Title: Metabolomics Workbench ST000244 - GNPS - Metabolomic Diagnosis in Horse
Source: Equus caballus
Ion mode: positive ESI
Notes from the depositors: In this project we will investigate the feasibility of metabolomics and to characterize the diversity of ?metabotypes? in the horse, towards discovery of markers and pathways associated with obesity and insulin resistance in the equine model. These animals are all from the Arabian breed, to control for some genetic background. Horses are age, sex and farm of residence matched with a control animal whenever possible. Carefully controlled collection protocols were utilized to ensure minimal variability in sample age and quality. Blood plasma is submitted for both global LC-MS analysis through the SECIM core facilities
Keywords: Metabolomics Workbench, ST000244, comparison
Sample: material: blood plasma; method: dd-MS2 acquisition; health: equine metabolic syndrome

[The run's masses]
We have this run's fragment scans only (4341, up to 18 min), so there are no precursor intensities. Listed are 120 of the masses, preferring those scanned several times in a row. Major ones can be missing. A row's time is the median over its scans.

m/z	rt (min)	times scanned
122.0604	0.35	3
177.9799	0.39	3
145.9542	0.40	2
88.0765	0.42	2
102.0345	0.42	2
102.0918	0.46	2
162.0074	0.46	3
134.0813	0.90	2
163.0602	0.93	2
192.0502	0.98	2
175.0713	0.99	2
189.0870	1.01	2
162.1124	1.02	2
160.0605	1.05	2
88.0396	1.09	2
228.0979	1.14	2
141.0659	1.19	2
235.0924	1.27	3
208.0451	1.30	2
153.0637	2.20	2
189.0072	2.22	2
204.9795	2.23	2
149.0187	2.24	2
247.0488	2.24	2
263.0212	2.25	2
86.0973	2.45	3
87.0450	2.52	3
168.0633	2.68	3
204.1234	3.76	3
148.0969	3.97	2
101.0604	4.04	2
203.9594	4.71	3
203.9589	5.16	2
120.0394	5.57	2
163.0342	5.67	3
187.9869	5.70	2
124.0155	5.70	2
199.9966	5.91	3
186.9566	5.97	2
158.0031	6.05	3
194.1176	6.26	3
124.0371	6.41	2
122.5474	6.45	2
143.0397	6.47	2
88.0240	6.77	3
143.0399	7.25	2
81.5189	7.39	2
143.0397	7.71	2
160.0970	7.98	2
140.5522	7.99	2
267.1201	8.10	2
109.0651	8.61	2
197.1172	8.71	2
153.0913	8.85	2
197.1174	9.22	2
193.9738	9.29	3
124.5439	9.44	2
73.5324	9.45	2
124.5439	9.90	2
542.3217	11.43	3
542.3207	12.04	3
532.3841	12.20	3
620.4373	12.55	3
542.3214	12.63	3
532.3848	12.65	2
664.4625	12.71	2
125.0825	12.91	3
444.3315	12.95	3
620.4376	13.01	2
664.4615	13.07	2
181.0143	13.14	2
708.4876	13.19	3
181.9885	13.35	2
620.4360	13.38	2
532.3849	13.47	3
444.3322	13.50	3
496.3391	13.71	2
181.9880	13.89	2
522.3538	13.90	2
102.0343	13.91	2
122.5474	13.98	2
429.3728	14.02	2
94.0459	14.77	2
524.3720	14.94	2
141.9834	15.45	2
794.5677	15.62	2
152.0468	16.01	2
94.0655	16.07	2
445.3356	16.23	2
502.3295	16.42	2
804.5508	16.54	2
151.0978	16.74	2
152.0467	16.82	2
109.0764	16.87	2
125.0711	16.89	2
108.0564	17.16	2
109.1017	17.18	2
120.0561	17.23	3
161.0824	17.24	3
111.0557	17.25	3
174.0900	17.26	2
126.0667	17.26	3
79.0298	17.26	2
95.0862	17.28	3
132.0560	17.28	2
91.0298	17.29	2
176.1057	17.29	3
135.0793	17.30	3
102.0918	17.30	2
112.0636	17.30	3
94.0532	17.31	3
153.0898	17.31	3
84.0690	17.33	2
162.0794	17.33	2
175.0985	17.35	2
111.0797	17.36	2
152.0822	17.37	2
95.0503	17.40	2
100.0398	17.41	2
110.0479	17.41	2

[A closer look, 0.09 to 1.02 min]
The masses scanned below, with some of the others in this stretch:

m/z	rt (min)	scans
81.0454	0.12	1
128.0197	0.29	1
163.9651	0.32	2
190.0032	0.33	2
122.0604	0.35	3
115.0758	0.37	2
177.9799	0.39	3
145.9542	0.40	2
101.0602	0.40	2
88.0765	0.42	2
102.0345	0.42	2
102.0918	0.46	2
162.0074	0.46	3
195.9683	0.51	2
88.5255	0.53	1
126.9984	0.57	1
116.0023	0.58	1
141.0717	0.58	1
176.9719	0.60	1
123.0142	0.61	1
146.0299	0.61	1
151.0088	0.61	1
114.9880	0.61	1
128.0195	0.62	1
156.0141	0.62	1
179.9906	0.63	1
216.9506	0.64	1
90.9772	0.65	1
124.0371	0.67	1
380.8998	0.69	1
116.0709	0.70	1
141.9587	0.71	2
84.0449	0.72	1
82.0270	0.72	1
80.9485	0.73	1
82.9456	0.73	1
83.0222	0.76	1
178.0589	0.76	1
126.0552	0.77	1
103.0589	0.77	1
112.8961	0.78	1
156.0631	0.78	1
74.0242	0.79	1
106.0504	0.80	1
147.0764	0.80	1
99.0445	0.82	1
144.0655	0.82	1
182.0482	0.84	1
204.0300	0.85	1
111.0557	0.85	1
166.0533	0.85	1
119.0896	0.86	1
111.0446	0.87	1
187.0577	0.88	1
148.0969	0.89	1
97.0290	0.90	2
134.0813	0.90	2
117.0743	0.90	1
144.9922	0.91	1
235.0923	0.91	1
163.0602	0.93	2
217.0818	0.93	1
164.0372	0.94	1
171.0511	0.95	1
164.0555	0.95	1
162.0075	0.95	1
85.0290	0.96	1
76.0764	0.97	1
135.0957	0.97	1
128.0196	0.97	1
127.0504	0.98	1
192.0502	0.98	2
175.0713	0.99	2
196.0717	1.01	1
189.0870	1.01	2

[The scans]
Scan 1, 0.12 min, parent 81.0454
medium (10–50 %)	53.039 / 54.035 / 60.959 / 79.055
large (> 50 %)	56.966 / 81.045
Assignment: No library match. No confident formula. Mass differences fit HCN to 54.035. By mass alone: 54.035 C3H4N+, 53.039 C4H5+.

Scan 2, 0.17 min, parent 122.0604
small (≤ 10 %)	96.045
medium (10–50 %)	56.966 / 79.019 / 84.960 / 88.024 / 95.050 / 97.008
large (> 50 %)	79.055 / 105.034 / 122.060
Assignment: Ion formula C7H8NO+; adduct and structure open.
Annotated peaks:
122.060 = C7H8NO+ (precursor)
105.034 = C7H5O+ loss of NH3
96.045 = C5H6NO+ loss of C2H2
95.050 = C6H7O+ loss of HCN
79.055 = C6H7+ loss of HNCO
79.019 = C5H3O+ loss of C2H5N

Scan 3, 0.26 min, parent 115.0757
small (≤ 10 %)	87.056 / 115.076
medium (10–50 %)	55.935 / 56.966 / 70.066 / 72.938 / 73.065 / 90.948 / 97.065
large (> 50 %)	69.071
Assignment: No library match. No confident formula. Mass differences fit H2O to 97.065, C2H2O to 73.065, CH2O2 to 69.071. By mass alone: 97.065 C6H9O+, 87.056 C3H7N2O+, 73.065 C4H9O+, 70.066 C4H8N+, 69.071 C5H9+.

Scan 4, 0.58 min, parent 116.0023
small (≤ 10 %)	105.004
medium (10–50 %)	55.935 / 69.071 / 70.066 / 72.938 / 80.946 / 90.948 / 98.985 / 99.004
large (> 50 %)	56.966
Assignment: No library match. No confident formula.

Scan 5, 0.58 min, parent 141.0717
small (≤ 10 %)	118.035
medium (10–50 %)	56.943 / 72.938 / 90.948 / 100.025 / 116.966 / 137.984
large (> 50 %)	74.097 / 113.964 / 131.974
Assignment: Reads as inorganic or metal-containing ion.

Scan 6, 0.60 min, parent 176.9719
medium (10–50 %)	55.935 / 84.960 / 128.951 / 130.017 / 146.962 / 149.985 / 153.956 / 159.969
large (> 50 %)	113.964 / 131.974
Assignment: Reads as inorganic or metal-containing ion.

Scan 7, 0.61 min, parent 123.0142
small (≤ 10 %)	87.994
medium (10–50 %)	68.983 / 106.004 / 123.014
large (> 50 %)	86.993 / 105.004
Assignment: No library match. No confident formula. Mass differences fit H2O to 105.004, 2 H2O to 86.993, 3 H2O to 68.983.

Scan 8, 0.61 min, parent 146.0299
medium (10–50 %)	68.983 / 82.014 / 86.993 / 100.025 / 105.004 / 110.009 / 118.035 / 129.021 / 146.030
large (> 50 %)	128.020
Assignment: Likely magnesium adduct ion: MgC3H8NO4+.

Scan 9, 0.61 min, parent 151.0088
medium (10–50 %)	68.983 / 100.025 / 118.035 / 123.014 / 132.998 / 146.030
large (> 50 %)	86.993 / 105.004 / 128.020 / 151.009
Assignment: Likely magnesium adduct ion: MgC3H6NO3Na+.

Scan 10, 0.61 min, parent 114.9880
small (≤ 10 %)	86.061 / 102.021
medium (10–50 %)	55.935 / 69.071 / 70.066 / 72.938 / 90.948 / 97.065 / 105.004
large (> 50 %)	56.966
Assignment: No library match. No confident formula.

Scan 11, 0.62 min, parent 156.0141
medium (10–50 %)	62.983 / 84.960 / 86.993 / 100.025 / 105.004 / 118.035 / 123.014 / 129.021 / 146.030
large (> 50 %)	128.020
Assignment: Likely magnesium adduct ion: MgC4H6NO4+.

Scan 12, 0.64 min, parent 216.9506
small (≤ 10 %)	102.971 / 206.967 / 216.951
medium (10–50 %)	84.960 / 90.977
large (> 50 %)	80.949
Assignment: Reads as inorganic or metal-containing ion.

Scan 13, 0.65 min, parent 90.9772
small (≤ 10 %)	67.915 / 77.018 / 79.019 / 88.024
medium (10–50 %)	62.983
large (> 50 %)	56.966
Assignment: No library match. No confident formula. Mass differences fit CO to 62.983.

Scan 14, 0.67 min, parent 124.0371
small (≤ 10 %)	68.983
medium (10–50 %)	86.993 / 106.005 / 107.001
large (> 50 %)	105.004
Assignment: Best ion formula, uncertain: C4H7NNaO2+. This ion alone may not settle the call. Much of the strong signal is not assigned to this ion.

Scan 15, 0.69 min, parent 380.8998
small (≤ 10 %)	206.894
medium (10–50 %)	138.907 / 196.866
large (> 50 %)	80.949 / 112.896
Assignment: Reads as inorganic or metal-containing ion.

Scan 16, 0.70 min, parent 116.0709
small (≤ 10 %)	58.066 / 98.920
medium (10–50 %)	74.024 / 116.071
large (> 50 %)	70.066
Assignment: Likely formula C5H9NO2 ([M+H]+, ion C5H10NO2+).
Possible structures for C5H9NO2 [M+H]+ (probability):
Proline, O=C(O)C1CCCN1 (0.41)
Allylglycine, C=CCC(N)C(=O)O (0.13)
3-amino-5-methyloxolan-2-one, CC1CC(N)C(=O)O1 (0.06)
something else (0.40)
Annotated peaks:
116.071 = C5H10NO2+ (precursor)
74.024 = C2H4NO2+ loss of C3H6
70.066 = C4H8N+ loss of CH2O2
58.066 = C3H8N+ loss of C2H2O2

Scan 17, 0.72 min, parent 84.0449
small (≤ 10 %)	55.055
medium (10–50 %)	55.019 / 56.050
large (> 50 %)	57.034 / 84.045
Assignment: Likely formula C4H5NO ([M+H]+, ion C4H6NO+).
Possible structures for C4H5NO [M+H]+ (probability):
1-azabicyclo[2.1.0]pentan-5-one, O=C1C2CCN12 (0.13)
1-(2H-azirin-3-yl)ethanone, CC(=O)C1=NC1 (0.05)
something else (0.82)
Annotated peaks:
84.045 = C4H6NO+ (precursor)
57.034 = C3H5O+ loss of HCN
56.050 = C3H6N+ loss of CO
55.019 = C3H3O+ loss of CH3N

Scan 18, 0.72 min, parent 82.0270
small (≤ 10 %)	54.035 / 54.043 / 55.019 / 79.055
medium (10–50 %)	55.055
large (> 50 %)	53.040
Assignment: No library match. No confident formula.

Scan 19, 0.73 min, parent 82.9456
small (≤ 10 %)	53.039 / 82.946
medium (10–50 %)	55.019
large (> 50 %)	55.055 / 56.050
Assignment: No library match. No confident formula.

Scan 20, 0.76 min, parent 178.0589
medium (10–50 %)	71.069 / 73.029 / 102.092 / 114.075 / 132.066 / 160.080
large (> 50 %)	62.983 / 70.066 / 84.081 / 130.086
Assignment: Best ion formula, uncertain: C6H9N3NaO2+. The call may need more than this one scan.

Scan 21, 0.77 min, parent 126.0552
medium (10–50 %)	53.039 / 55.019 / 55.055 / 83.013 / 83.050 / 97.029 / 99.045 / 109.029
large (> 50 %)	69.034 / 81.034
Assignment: Ion formula C6H8NO2+; adduct and structure open.
Annotated peaks:
109.029 = C6H5O2+ loss of NH3
99.045 = C5H7O2+ loss of HCN
97.029 = C5H5O2+ loss of CH3N
83.050 = C5H7O+ loss of HNCO
83.013 = C4H3O2+ loss of C2H5N
81.034 = C5H5O+ loss of CH3NO
69.034 = C4H5O+ loss of C2H3NO
55.055 = C4H7+ loss of C2HNO2
55.019 = C3H3O+ loss of C3H5NO
53.039 = C4H5+ loss of C2H3NO2

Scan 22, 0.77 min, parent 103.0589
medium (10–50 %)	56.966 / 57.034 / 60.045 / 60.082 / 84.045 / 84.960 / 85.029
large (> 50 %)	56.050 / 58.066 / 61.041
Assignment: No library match. No confident formula.

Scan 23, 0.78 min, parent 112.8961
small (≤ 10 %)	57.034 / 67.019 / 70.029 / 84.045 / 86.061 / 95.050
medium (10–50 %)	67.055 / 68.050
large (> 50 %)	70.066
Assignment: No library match. No confident formula.

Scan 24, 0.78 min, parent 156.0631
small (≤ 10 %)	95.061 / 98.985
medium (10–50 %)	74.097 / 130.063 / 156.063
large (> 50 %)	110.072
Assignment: Best ion formula, uncertain: C5H11NNaO3+.

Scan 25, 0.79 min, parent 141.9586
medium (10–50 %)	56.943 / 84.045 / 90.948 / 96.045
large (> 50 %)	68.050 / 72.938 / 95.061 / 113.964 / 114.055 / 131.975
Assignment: Reads as inorganic or metal-containing ion. This scan alone may not settle the call.

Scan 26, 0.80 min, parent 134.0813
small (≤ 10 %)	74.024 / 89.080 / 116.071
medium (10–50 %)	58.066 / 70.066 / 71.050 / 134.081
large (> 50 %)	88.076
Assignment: Likely formula C5H11NO3 ([M+H]+, ion C5H12NO3+). Likely class: Carboxylic acids and derivatives.
Possible structures for C5H11NO3 [M+H]+ (probability):
2-amino-4-hydroxypentanoic acid, CC(O)CC(N)C(=O)O (0.13)
CCC(O)C(N)C(=O)O (0.04)
2-Amino-4-hydroxy-3-methylbutanoic acid, CC(CO)C(N)C(=O)O (0.04)
NC(CCCO)C(=O)O (0.04)
something else (0.75)
Annotated peaks:
134.081 = C5H12NO3+ (precursor)
116.071 = C5H10NO2+ loss of H2O
88.076 = C4H10NO+ loss of CH2O2
74.024 = C2H4NO2+ loss of C3H8O
71.050 = C4H7O+ loss of CH5NO2
70.066 = C4H8N+ loss of CH2O2 + H2O
58.066 = C3H8N+ loss of C2H4O3

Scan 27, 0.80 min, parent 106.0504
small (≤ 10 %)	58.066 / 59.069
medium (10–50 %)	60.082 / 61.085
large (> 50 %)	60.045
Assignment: Likely SERINE, NC(CO)C(=O)O (C3H7NO3, [M+H]+). Likely class: Carboxylic acids and derivatives.
Possible structures for C3H7NO3 [M+H]+ (probability):
SERINE, NC(CO)C(=O)O (0.81)
something else (0.19)
Annotated peaks:
60.045 = C2H6NO+ loss of CH2O2

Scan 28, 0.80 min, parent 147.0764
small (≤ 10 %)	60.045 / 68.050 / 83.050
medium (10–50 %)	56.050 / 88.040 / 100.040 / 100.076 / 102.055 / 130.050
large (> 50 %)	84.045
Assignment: Likely Glutamine, NC(=O)CCC(N)C(=O)O (C5H10N2O3, [M+H]+). Likely class: Carboxylic acids and derivatives.
Possible structures for C5H10N2O3 [M+H]+ (probability):
Glutamine, NC(=O)CCC(N)C(=O)O (0.85)
something else (0.15)
Annotated peaks:
130.050 = C5H8NO3+ loss of NH3
102.055 = C4H8NO2+ loss of CH3NO
100.040 = C4H6NO2+ loss of CH5NO
88.040 = C3H6NO2+ loss of C2H5NO
84.045 = C4H6NO+ loss of CH5NO2
68.050 = C4H6N+ loss of CH5NO3
60.045 = C2H6NO+ loss of C3H5NO2
56.050 = C3H6N+ loss of C2H5NO3

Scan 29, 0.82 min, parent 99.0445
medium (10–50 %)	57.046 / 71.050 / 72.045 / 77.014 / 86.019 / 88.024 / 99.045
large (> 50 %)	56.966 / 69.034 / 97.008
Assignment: Best ion formula, uncertain: C5H7O2+.

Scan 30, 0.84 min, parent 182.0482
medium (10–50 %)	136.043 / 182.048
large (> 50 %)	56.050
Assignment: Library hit: methionine sulfone; C5H11NO4S; [M+H]+; CS(=O)(=O)CCC(N)C(=O)O. Compound class: Organic acids and derivatives > Carboxylic acids and derivatives.
Annotated peaks:
182.048 = C5H12NO4S+ (precursor)
136.043 = C4H10NO2S+ loss of CH2O2
56.050 = C3H6N+

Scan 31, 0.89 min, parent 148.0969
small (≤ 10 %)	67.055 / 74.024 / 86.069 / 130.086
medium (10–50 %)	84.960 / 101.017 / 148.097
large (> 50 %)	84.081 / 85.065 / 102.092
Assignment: Ion formula C6H14NO3+; adduct and structure open.
Annotated peaks:
148.097 = C6H14NO3+ (precursor)
130.086 = C6H12NO2+ loss of H2O
102.092 = C5H12NO+ loss of CH2O2
85.065 = C5H9O+ loss of CH5NO2
84.081 = C5H10N+ loss of CH2O2 + H2O
74.024 = C2H4NO2+ loss of C4H10O
67.055 = C5H7+

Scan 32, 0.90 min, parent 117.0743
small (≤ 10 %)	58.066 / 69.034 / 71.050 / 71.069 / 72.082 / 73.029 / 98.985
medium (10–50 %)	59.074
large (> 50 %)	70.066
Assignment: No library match. No confident formula.

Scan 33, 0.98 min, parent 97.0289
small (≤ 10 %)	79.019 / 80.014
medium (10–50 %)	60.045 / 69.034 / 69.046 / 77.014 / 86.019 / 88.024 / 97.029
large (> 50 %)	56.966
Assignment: Best ion formula, uncertain: C5H5O2+. The call may need more than this one scan. Much of the strong signal is not assigned to this ion.

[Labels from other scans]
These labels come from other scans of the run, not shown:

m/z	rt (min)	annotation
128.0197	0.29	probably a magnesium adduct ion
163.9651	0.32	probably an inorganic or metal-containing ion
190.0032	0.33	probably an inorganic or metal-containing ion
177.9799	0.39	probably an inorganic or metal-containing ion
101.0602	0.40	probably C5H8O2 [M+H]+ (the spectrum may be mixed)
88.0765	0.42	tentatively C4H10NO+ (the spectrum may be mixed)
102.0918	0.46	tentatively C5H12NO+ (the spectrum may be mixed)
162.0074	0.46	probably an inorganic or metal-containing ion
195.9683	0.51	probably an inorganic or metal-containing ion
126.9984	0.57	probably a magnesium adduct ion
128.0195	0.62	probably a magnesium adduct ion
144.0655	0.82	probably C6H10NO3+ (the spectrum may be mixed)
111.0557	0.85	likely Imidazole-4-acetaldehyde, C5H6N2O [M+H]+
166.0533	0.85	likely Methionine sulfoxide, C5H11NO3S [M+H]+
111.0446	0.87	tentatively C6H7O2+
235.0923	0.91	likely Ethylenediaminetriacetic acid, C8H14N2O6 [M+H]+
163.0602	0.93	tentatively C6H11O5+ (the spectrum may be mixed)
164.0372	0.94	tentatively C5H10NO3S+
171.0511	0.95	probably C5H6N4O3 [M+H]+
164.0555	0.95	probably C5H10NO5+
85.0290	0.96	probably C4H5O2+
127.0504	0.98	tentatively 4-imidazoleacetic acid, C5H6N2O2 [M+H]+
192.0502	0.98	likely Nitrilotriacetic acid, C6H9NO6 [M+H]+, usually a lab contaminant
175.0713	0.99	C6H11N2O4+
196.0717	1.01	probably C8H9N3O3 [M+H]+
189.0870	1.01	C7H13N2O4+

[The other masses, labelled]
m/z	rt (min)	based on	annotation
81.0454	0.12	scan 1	unknown
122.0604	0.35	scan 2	C7H8NO+
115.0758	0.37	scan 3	unknown
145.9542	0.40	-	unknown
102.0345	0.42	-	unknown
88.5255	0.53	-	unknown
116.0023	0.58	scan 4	unknown
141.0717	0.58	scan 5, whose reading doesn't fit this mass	unknown
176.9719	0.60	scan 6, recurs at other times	probably an inorganic or metal-containing ion (perhaps background, or a peak's tail)
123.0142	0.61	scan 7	unknown
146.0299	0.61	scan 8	probably a magnesium adduct ion
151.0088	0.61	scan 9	probably a magnesium adduct ion
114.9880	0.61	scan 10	unknown
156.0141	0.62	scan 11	probably a magnesium adduct ion
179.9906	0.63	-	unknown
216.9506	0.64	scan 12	probably an inorganic or metal-containing ion
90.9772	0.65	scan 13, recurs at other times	unknown (perhaps background, or a peak's tail)
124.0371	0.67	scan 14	tentatively C4H7NNaO2+ (the spectrum may be mixed)
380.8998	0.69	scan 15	probably an inorganic or metal-containing ion
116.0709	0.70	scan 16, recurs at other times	probably C5H9NO2 [M+H]+ (perhaps background, or a peak's tail)
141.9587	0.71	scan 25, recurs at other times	probably an inorganic or metal-containing ion (perhaps background, or a peak's tail)
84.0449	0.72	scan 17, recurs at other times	probably C4H5NO [M+H]+ (perhaps background, or a peak's tail)
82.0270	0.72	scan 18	unknown
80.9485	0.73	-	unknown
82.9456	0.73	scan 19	unknown
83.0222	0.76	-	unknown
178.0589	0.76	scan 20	tentatively C6H9N3NaO2+
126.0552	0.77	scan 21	C6H8NO2+
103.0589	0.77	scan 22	unknown
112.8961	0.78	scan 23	unknown
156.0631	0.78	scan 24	tentatively C5H11NNaO3+
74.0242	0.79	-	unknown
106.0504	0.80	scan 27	likely SERINE, C3H7NO3 [M+H]+
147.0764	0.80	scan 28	likely Glutamine, C5H10N2O3 [M+H]+
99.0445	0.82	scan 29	tentatively C5H7O2+
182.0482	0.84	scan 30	putatively methionine sulfone, C5H11NO4S [M+H]+
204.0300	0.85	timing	probably [M+Na]+ of the molecule that gives 182.0482 (putatively methionine sulfone)
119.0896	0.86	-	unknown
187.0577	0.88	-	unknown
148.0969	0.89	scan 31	C6H14NO3+
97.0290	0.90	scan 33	tentatively C5H5O2+ (the spectrum may be mixed)
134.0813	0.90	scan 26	probably C5H11NO3 [M+H]+
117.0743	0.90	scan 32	unknown
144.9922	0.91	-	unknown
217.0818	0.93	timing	probably [M+H-H2O]+ of the molecule that gives 235.0923 (likely Ethylenediaminetriacetic acid)
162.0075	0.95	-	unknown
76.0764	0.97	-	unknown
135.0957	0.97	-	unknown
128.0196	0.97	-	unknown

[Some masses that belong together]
- At 0.84 min, 2 masses probably come from one molecule, putatively methionine sulfone (C5H11NO4S): 182.0482 [M+H]+ and 204.0300 [M+Na]+.
- At 0.91 min, 2 masses probably come from one molecule, likely Ethylenediaminetriacetic acid (C8H14N2O6): 235.0923 [M+H]+ and 217.0818 [M+H-H2O]+.